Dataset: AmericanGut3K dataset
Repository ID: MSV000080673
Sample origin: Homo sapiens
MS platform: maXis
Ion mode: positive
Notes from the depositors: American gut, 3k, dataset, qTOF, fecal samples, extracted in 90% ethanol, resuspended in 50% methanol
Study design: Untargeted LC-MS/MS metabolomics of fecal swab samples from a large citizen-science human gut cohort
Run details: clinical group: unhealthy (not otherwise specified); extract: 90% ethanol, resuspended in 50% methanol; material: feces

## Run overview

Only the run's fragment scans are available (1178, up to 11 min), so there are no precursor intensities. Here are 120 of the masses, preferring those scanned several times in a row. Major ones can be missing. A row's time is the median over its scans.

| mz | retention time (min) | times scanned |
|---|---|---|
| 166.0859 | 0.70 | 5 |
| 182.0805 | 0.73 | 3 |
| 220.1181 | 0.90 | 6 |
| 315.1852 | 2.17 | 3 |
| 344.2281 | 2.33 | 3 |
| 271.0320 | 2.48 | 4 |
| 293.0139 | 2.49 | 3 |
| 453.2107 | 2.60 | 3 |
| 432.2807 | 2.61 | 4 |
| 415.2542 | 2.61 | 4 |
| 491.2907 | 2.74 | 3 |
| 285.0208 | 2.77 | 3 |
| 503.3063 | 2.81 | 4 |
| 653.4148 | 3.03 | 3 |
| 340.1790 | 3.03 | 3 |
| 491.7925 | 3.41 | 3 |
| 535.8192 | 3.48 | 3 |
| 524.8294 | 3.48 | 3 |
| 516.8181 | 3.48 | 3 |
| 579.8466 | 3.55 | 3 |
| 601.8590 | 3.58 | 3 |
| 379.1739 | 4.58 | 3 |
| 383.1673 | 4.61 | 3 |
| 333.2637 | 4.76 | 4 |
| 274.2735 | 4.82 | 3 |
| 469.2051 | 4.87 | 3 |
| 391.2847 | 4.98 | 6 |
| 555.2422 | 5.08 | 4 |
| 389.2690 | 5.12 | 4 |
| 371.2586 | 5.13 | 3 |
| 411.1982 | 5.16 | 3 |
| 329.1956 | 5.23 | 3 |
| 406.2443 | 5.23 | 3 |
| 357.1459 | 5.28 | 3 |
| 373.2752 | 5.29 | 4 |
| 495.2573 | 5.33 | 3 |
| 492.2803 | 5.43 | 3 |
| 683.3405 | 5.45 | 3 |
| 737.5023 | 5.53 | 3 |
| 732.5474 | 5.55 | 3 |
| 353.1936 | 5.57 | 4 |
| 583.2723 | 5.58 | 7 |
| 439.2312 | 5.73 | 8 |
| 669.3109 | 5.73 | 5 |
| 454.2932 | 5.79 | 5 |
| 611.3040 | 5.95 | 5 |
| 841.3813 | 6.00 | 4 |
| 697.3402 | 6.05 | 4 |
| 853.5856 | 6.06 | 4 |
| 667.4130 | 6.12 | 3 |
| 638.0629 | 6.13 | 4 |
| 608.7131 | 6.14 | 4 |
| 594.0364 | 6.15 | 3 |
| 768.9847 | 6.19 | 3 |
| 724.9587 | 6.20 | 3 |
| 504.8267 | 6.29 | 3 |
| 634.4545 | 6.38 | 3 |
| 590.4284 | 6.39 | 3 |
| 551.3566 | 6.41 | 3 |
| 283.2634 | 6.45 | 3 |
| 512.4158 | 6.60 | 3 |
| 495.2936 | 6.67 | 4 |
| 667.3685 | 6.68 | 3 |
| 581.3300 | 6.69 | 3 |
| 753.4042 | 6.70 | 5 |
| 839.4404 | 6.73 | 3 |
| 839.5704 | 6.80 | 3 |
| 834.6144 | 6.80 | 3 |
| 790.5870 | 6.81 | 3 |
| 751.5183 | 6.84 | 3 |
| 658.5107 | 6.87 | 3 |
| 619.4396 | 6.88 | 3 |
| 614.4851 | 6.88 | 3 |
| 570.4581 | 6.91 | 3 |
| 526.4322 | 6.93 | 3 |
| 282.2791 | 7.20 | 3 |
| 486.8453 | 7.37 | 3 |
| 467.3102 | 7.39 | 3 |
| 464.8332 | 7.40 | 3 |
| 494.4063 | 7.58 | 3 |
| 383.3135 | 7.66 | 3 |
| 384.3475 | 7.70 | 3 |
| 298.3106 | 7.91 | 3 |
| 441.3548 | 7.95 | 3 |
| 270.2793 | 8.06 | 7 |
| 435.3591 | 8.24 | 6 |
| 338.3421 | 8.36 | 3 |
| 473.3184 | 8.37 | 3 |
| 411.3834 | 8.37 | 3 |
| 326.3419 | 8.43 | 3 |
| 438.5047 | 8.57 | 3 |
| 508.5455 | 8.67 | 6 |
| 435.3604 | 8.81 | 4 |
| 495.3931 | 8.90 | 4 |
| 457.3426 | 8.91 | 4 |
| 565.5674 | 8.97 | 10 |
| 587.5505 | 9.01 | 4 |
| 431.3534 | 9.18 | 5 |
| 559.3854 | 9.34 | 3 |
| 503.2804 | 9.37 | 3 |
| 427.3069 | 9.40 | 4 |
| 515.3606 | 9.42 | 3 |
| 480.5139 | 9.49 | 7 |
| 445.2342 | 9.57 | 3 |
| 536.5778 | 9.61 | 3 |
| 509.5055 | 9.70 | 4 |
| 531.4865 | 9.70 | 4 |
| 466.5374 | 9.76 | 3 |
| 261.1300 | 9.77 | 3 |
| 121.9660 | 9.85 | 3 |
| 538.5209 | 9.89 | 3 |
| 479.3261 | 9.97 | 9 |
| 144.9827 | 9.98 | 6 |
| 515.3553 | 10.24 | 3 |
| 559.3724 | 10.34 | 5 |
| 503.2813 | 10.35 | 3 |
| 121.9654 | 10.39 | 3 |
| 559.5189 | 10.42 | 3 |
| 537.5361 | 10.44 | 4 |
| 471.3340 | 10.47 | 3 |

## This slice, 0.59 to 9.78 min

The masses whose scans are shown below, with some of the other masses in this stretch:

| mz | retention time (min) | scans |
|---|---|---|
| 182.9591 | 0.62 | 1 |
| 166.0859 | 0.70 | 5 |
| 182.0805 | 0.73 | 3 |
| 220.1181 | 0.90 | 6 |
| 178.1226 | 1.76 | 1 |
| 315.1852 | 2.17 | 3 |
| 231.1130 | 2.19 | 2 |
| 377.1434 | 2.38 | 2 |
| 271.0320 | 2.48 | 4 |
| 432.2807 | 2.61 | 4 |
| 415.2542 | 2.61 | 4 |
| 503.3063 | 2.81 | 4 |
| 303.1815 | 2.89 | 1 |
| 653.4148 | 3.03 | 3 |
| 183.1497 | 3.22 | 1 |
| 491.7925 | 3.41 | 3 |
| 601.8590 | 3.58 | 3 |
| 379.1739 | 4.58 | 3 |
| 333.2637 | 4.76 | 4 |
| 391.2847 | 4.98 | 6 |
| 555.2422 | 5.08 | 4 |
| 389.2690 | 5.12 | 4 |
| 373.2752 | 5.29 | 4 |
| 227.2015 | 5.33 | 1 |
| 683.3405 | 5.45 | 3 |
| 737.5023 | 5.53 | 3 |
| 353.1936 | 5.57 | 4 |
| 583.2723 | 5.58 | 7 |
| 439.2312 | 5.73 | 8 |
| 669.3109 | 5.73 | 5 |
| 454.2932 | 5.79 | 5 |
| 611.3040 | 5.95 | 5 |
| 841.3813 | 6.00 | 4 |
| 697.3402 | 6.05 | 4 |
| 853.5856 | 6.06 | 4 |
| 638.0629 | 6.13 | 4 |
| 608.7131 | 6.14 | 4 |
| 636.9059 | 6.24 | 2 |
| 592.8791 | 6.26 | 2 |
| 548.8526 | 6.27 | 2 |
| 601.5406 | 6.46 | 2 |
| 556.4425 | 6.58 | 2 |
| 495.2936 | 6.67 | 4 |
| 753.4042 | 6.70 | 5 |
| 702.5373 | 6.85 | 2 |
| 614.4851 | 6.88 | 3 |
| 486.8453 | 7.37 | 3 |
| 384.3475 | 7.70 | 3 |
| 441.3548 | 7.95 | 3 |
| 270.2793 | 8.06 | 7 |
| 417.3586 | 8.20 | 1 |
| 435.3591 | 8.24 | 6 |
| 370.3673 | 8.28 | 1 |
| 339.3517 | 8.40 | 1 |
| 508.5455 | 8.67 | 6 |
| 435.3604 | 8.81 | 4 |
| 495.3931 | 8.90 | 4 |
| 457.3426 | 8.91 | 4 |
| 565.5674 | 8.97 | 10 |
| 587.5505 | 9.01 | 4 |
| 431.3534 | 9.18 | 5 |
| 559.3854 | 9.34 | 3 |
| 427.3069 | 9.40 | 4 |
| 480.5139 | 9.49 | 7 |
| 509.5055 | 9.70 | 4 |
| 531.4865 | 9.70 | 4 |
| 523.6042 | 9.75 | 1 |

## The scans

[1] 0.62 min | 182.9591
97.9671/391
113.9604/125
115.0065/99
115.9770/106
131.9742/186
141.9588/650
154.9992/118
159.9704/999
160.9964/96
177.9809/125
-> Likely inorganic or metal-containing ion.

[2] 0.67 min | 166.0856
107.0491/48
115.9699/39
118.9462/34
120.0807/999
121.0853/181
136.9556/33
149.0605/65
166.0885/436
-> Likely Phenylalanine, NC(Cc1ccccc1)C(=O)O (C9H11NO2, [M+H]+). This scan alone may not settle the call.
Peak assignments:
- m/z 107.0491 C7H7O+ loss of C2H5NO
- m/z 120.0807 C8H10N+ phenylalanine immonium
Candidates for C9H11NO2 [M+H]+, with the chance of each:
- Phenylalanine, NC(Cc1ccccc1)C(=O)O 73%
- not listed 27%

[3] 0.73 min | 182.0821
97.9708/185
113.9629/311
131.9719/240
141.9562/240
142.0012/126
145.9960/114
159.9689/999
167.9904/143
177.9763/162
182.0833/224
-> Tentative composition C9H12NO3+. This scan alone may not settle the call. Some main peaks are unassigned, so the spectrum may be mixed.

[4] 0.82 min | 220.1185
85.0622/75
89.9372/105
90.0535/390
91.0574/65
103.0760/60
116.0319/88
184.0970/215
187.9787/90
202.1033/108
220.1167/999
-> Ion formula C9H18NO5+; adduct and structure open. This scan alone may not settle the call.

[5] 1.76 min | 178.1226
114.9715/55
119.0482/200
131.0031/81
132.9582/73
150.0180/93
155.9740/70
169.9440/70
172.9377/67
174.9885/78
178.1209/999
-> Tentative composition C11H16NO+.

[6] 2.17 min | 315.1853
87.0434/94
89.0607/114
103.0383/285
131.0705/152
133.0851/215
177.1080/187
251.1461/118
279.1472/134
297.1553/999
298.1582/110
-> Probably not a sample metabolite as such: magnesium adduct ion, MgC15H31O3S+.

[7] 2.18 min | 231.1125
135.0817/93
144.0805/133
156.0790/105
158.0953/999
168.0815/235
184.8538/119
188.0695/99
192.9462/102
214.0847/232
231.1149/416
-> Likely Tetrahydroharman-3-carboxylic acid, CC1NC(C(=O)O)Cc2c1[nH]c1ccccc21 (C13H14N2O2, [M+H]+).
Peak assignments:
- m/z 144.0805 C10H10N+ loss of C3H5NO2
- m/z 158.0953 C11H12N+ loss of C2H3NO2
- m/z 168.0815 C12H10N+ loss of CH5NO2
- m/z 188.0695 C11H10NO2+ loss of C2H5N
- m/z 214.0847 C13H12NO2+ loss of NH3
- m/z 231.1149 precursor
Candidates for C13H14N2O2 [M+H]+, with the chance of each:
- Tetrahydroharman-3-carboxylic acid, CC1NC(C(=O)O)Cc2c1[nH]c1ccccc21 79%
- Cc1ccc2c3c([nH]c2c1)CNC(C(=O)O)C3 3%
- not listed 18%

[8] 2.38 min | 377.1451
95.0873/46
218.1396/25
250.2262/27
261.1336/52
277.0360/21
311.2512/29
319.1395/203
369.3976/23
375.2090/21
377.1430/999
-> [M+H]+ of C17H20N4O6; probably Riboflavin, Cc1cc2nc3c(=O)[nH]c(=O)nc-3n(CC(O)C(O)C(O)CO)c2cc1C or a near isomer. Class: Pteridines and derivatives. This scan alone may not settle the call.
Peak assignments:
- m/z 218.1396 C13H18N2O+•
- m/z 319.1395 C15H19N4O4+ loss of C2H2O2
- m/z 377.1430 precursor
Candidates for C17H20N4O6 [M+H]+, with the chance of each:
- Riboflavin, Cc1cc2nc3c(=O)[nH]c(=O)nc-3n(CC(O)C(O)C(O)CO)c2cc1C 47%
- Cc1ccc2c(nc3c(=O)[nH]c(=O)nc-3n2CC(O)C(O)C(O)CO)c1C 5%
- not listed 48%

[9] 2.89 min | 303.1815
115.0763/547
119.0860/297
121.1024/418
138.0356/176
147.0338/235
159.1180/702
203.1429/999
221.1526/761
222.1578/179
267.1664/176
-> Tentative composition C15H27O6+. This ion alone may not settle the call.

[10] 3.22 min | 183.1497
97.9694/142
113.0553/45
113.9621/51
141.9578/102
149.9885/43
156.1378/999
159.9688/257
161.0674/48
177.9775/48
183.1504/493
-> Ion C10H19N2O+, likely [M+H]+ of C10H18N2O; structure open.
Peak assignments:
- m/z 156.1378 C9H18NO+ loss of HCN
- m/z 183.1504 precursor

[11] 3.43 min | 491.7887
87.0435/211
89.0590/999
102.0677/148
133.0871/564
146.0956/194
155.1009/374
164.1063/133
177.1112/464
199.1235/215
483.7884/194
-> Small ions: 146.0956 C10H12N+, 89.0590 C4H9O2+, 87.0435 C4H7O2+. Often a marker: 89.0590 (polyethylene glycol unit); isomers are possible. Formula: undetermined. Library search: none.

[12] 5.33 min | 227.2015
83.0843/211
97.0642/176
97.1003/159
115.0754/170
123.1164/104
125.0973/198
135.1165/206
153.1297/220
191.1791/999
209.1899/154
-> Ion C14H27O2+, likely [M+H]+ of C14H26O2; structure open. Class: Lactones.
Peak assignments:
- m/z 97.0642 C6H9O+ loss of C8H18O
- m/z 97.1003 C7H13+ loss of C7H14O2
- m/z 115.0754 C6H11O2+ loss of C8H16
- m/z 123.1164 C9H15+ loss of C5H12O2
- m/z 191.1791 C14H23+ loss of 2 H2O
- m/z 209.1899 C14H25O+ loss of H2O
Candidates for C14H26O2 [M+H]+, with the chance of each:
- delta-Tetradecalactone, CCCCCCCCCC1CCCC(=O)O1 25%
- gamma-Tetradecalactone, CCCCCCCCCCC1CCC(=O)O1 9%
- not listed 66%

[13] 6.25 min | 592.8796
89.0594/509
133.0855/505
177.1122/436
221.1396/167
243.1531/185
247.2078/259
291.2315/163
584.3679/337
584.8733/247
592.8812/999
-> Small ions: 89.0594 C4H9O2+. Often a marker: 89.0594 (polyethylene glycol unit); isomers are possible. Formula: undetermined. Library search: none.

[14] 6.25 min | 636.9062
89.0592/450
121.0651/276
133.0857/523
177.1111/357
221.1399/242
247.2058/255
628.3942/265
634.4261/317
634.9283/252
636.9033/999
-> Small ions: 121.0651 C8H9O+, 89.0592 C4H9O2+. Often a marker: 89.0592 (polyethylene glycol unit); isomers are possible. Formula: undetermined. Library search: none.

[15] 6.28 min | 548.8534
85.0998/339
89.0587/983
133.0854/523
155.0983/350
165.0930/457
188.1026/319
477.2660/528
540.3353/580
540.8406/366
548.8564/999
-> Small ions: 89.0587 C4H9O2+. Often a marker: 89.0587 (polyethylene glycol unit); isomers are possible. Formula: undetermined. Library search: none.

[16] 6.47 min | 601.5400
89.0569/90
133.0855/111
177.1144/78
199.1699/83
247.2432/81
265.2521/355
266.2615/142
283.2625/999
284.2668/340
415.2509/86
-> Ion formula C36H73O6+; adduct and structure open.
Peak assignments:
- m/z 199.1699 C12H23O2+
- m/z 265.2521 C18H33O+
- m/z 283.2625 C18H35O2+

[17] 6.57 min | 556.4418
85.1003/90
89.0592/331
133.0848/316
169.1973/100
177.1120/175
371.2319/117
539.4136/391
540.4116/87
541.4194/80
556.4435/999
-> Ion formula C28H62NO9+; adduct and structure open.
Peak assignments:
- m/z 85.1003 C6H13+
- m/z 89.0592 C4H9O2+
- m/z 133.0848 C6H13O3+
- m/z 177.1120 C8H17O4+
- m/z 539.4136 C28H59O9+ loss of NH3
- m/z 540.4116 C27H58NO9+ loss of CH4
- m/z 556.4435 precursor

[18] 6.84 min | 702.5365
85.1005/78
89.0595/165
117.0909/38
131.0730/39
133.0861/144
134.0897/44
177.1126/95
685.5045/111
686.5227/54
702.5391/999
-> Ion formula C35H76NO12+; adduct and structure open. Class: Organooxygen compounds.
Peak assignments:
- m/z 85.1005 C6H13+
- m/z 89.0595 C4H9O2+
- m/z 117.0909 C6H13O2+
- m/z 133.0861 C6H13O3+
- m/z 177.1126 C8H17O4+
- m/z 685.5045 C35H73O12+ loss of NH3
- m/z 702.5391 precursor

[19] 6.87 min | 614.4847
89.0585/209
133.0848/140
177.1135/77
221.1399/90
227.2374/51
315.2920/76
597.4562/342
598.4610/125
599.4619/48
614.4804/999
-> Ion formula C31H68NO10+; adduct and structure open. Class: Organooxygen compounds.
Peak assignments:
- m/z 89.0585 C4H9O2+
- m/z 133.0848 C6H13O3+
- m/z 177.1135 C11H15NO+•
- m/z 221.1399 C13H19NO2+•
- m/z 227.2374 C15H31O+
- m/z 315.2920 C22H37N+•
- m/z 597.4562 C31H65O10+ loss of NH3
- m/z 614.4804 precursor

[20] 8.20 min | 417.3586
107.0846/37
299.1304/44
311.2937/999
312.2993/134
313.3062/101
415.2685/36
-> Ion C24H49O5+, likely [M+H]+ of C24H48O5; structure open. Class: Fatty Acyls.
Peak assignments:
- m/z 311.2937 C20H39O2+ loss of C4H10O3
Candidates for C24H48O5 [M+H]+, with the chance of each:
- 2-[2-(2-hydroxyethoxy)ethoxy]ethyl octadecanoate, CCCCCCCCCCCCCCCCCC(=O)OCCOCCOCCO 48%
- 2-[2-(2-hydroxyethoxy)ethoxy]ethyl 16-methylheptadecanoate, CC(C)CCCCCCCCCCCCCCC(=O)OCCOCCOCCO 6%
- not listed 46%

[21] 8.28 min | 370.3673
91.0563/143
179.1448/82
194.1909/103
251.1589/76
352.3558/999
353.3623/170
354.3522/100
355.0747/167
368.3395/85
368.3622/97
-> Ion formula C23H48NO2+; adduct and structure open.
Peak assignments:
- m/z 194.1909 C13H24N+
- m/z 352.3558 C23H46NO+ loss of H2O

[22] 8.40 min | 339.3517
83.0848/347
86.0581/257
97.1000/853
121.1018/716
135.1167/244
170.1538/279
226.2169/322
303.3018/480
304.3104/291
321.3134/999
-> Small ions: 135.1167 C10H15+, 121.1018 C9H13+, 97.1000 C7H13+, 83.0848 C6H11+. Formula: undetermined. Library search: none.

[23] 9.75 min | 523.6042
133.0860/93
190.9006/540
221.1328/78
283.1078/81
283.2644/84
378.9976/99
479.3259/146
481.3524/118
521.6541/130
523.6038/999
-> Small ions: 133.0860 C6H13O3+. Often a marker: 133.0860 (polyethylene glycol unit); isomers are possible. Formula: undetermined. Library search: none.

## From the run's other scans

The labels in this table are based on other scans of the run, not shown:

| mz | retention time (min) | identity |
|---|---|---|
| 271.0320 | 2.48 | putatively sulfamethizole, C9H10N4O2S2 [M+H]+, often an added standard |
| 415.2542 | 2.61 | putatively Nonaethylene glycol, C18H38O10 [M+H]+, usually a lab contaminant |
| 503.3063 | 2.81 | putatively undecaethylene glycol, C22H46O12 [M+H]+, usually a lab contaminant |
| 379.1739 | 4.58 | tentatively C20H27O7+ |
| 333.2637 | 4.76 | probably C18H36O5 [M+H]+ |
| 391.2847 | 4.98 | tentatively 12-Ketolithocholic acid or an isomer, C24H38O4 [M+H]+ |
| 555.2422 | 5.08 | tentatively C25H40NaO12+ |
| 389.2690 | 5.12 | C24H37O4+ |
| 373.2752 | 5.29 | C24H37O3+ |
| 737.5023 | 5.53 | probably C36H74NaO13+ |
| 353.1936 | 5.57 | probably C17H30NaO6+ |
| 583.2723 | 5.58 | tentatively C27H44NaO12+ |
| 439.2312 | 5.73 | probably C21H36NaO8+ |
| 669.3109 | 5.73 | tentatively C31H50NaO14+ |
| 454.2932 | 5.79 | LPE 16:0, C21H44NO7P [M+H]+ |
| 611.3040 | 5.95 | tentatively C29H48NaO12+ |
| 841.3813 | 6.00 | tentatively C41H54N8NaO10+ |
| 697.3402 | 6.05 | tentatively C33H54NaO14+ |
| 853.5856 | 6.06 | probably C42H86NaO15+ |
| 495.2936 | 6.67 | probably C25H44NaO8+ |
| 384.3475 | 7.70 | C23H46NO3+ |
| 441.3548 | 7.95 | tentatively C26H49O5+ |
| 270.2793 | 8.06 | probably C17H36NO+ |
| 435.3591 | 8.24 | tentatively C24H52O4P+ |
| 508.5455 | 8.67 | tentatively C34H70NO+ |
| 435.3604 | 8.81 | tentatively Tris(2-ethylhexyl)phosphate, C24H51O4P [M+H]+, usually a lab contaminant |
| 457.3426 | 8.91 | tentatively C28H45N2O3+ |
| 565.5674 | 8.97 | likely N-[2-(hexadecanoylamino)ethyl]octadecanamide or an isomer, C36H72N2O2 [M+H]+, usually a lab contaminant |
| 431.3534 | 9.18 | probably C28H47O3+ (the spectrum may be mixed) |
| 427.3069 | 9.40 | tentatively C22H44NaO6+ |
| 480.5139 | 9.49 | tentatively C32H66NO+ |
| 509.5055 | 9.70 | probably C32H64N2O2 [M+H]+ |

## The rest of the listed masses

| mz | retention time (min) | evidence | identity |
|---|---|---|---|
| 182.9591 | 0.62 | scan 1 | probably an inorganic or metal-containing ion |
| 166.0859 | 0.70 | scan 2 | likely Phenylalanine, C9H11NO2 [M+H]+ |
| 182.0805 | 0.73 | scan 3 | tentatively C9H12NO3+ (the spectrum may be mixed) |
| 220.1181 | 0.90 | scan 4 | probably C9H18NO5+ |
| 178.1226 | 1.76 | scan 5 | tentatively C11H16NO+ |
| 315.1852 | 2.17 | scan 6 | probably a magnesium adduct ion |
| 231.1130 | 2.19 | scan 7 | likely Tetrahydroharman-3-carboxylic acid, C13H14N2O2 [M+H]+ |
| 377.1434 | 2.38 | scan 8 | likely Riboflavin or an isomer, C17H20N4O6 [M+H]+ |
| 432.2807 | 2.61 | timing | probably [M+NH4]+ of the molecule that gives 415.2542 (putatively Nonaethylene glycol), usually a lab contaminant |
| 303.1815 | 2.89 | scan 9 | tentatively C15H27O6+ |
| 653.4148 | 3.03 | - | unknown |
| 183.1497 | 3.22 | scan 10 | probably C10H18N2O [M+H]+ |
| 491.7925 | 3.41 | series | probably a PEG-type polymer or detergent, in a series with steps of C2H4O |
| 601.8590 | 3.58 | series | probably a PEG-type polymer or detergent, in a series with steps of C2H4O |
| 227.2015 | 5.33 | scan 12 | probably C14H26O2 [M+H]+ |
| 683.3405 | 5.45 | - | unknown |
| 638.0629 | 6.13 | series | probably a PEG-type polymer or detergent, in a series with steps of C2H4O |
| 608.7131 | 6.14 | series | probably a PEG-type polymer or detergent, in a series with steps of C2H4O |
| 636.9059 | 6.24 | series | probably a PEG-type polymer or detergent, in a series with steps of C2H4O |
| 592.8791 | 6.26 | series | probably a PEG-type polymer or detergent, in a series with steps of C2H4O |
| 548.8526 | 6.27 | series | probably a PEG-type polymer or detergent, in a series with steps of C2H4O |
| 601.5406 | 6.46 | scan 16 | C36H73O6+ |
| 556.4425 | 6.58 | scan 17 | C28H62NO9+, in a PEG-type series, so probably a contaminant |
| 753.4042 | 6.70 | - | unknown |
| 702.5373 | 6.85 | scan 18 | C35H76NO12+, in a PEG-type series, so probably a contaminant |
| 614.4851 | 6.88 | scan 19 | C31H68NO10+, in a PEG-type series, so probably a contaminant |
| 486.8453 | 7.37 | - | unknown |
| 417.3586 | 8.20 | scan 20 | probably C24H48O5 [M+H]+ |
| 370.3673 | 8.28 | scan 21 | C23H48NO2+ |
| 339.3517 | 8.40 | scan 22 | unknown |
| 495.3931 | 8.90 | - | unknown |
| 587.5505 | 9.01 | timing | probably [M+Na]+ of the molecule that gives 565.5674 (likely N-[2-(hexadecanoylamino)ethyl]octadecanamide or an isomer), usually a lab contaminant |
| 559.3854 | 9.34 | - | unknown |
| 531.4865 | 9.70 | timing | probably [M+Na]+ of the molecule that gives 509.5055 (C32H64N2O2) |
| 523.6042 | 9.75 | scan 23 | unknown |

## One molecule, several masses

- At 2.61 min, 2 masses probably come from one molecule, putatively Nonaethylene glycol (C18H38O10), usually a lab contaminant: 415.2542 [M+H]+ and 432.2807 [M+NH4]+.
- At 8.97 min, 2 masses probably come from one molecule, likely N-[2-(hexadecanoylamino)ethyl]octadecanamide or an isomer (C36H72N2O2), usually a lab contaminant: 565.5674 [M+H]+ and 587.5505 [M+Na]+.
- At 9.70 min, 2 masses probably come from one molecule, C32H64N2O2: 509.5055 [M+H]+ and 531.4865 [M+Na]+.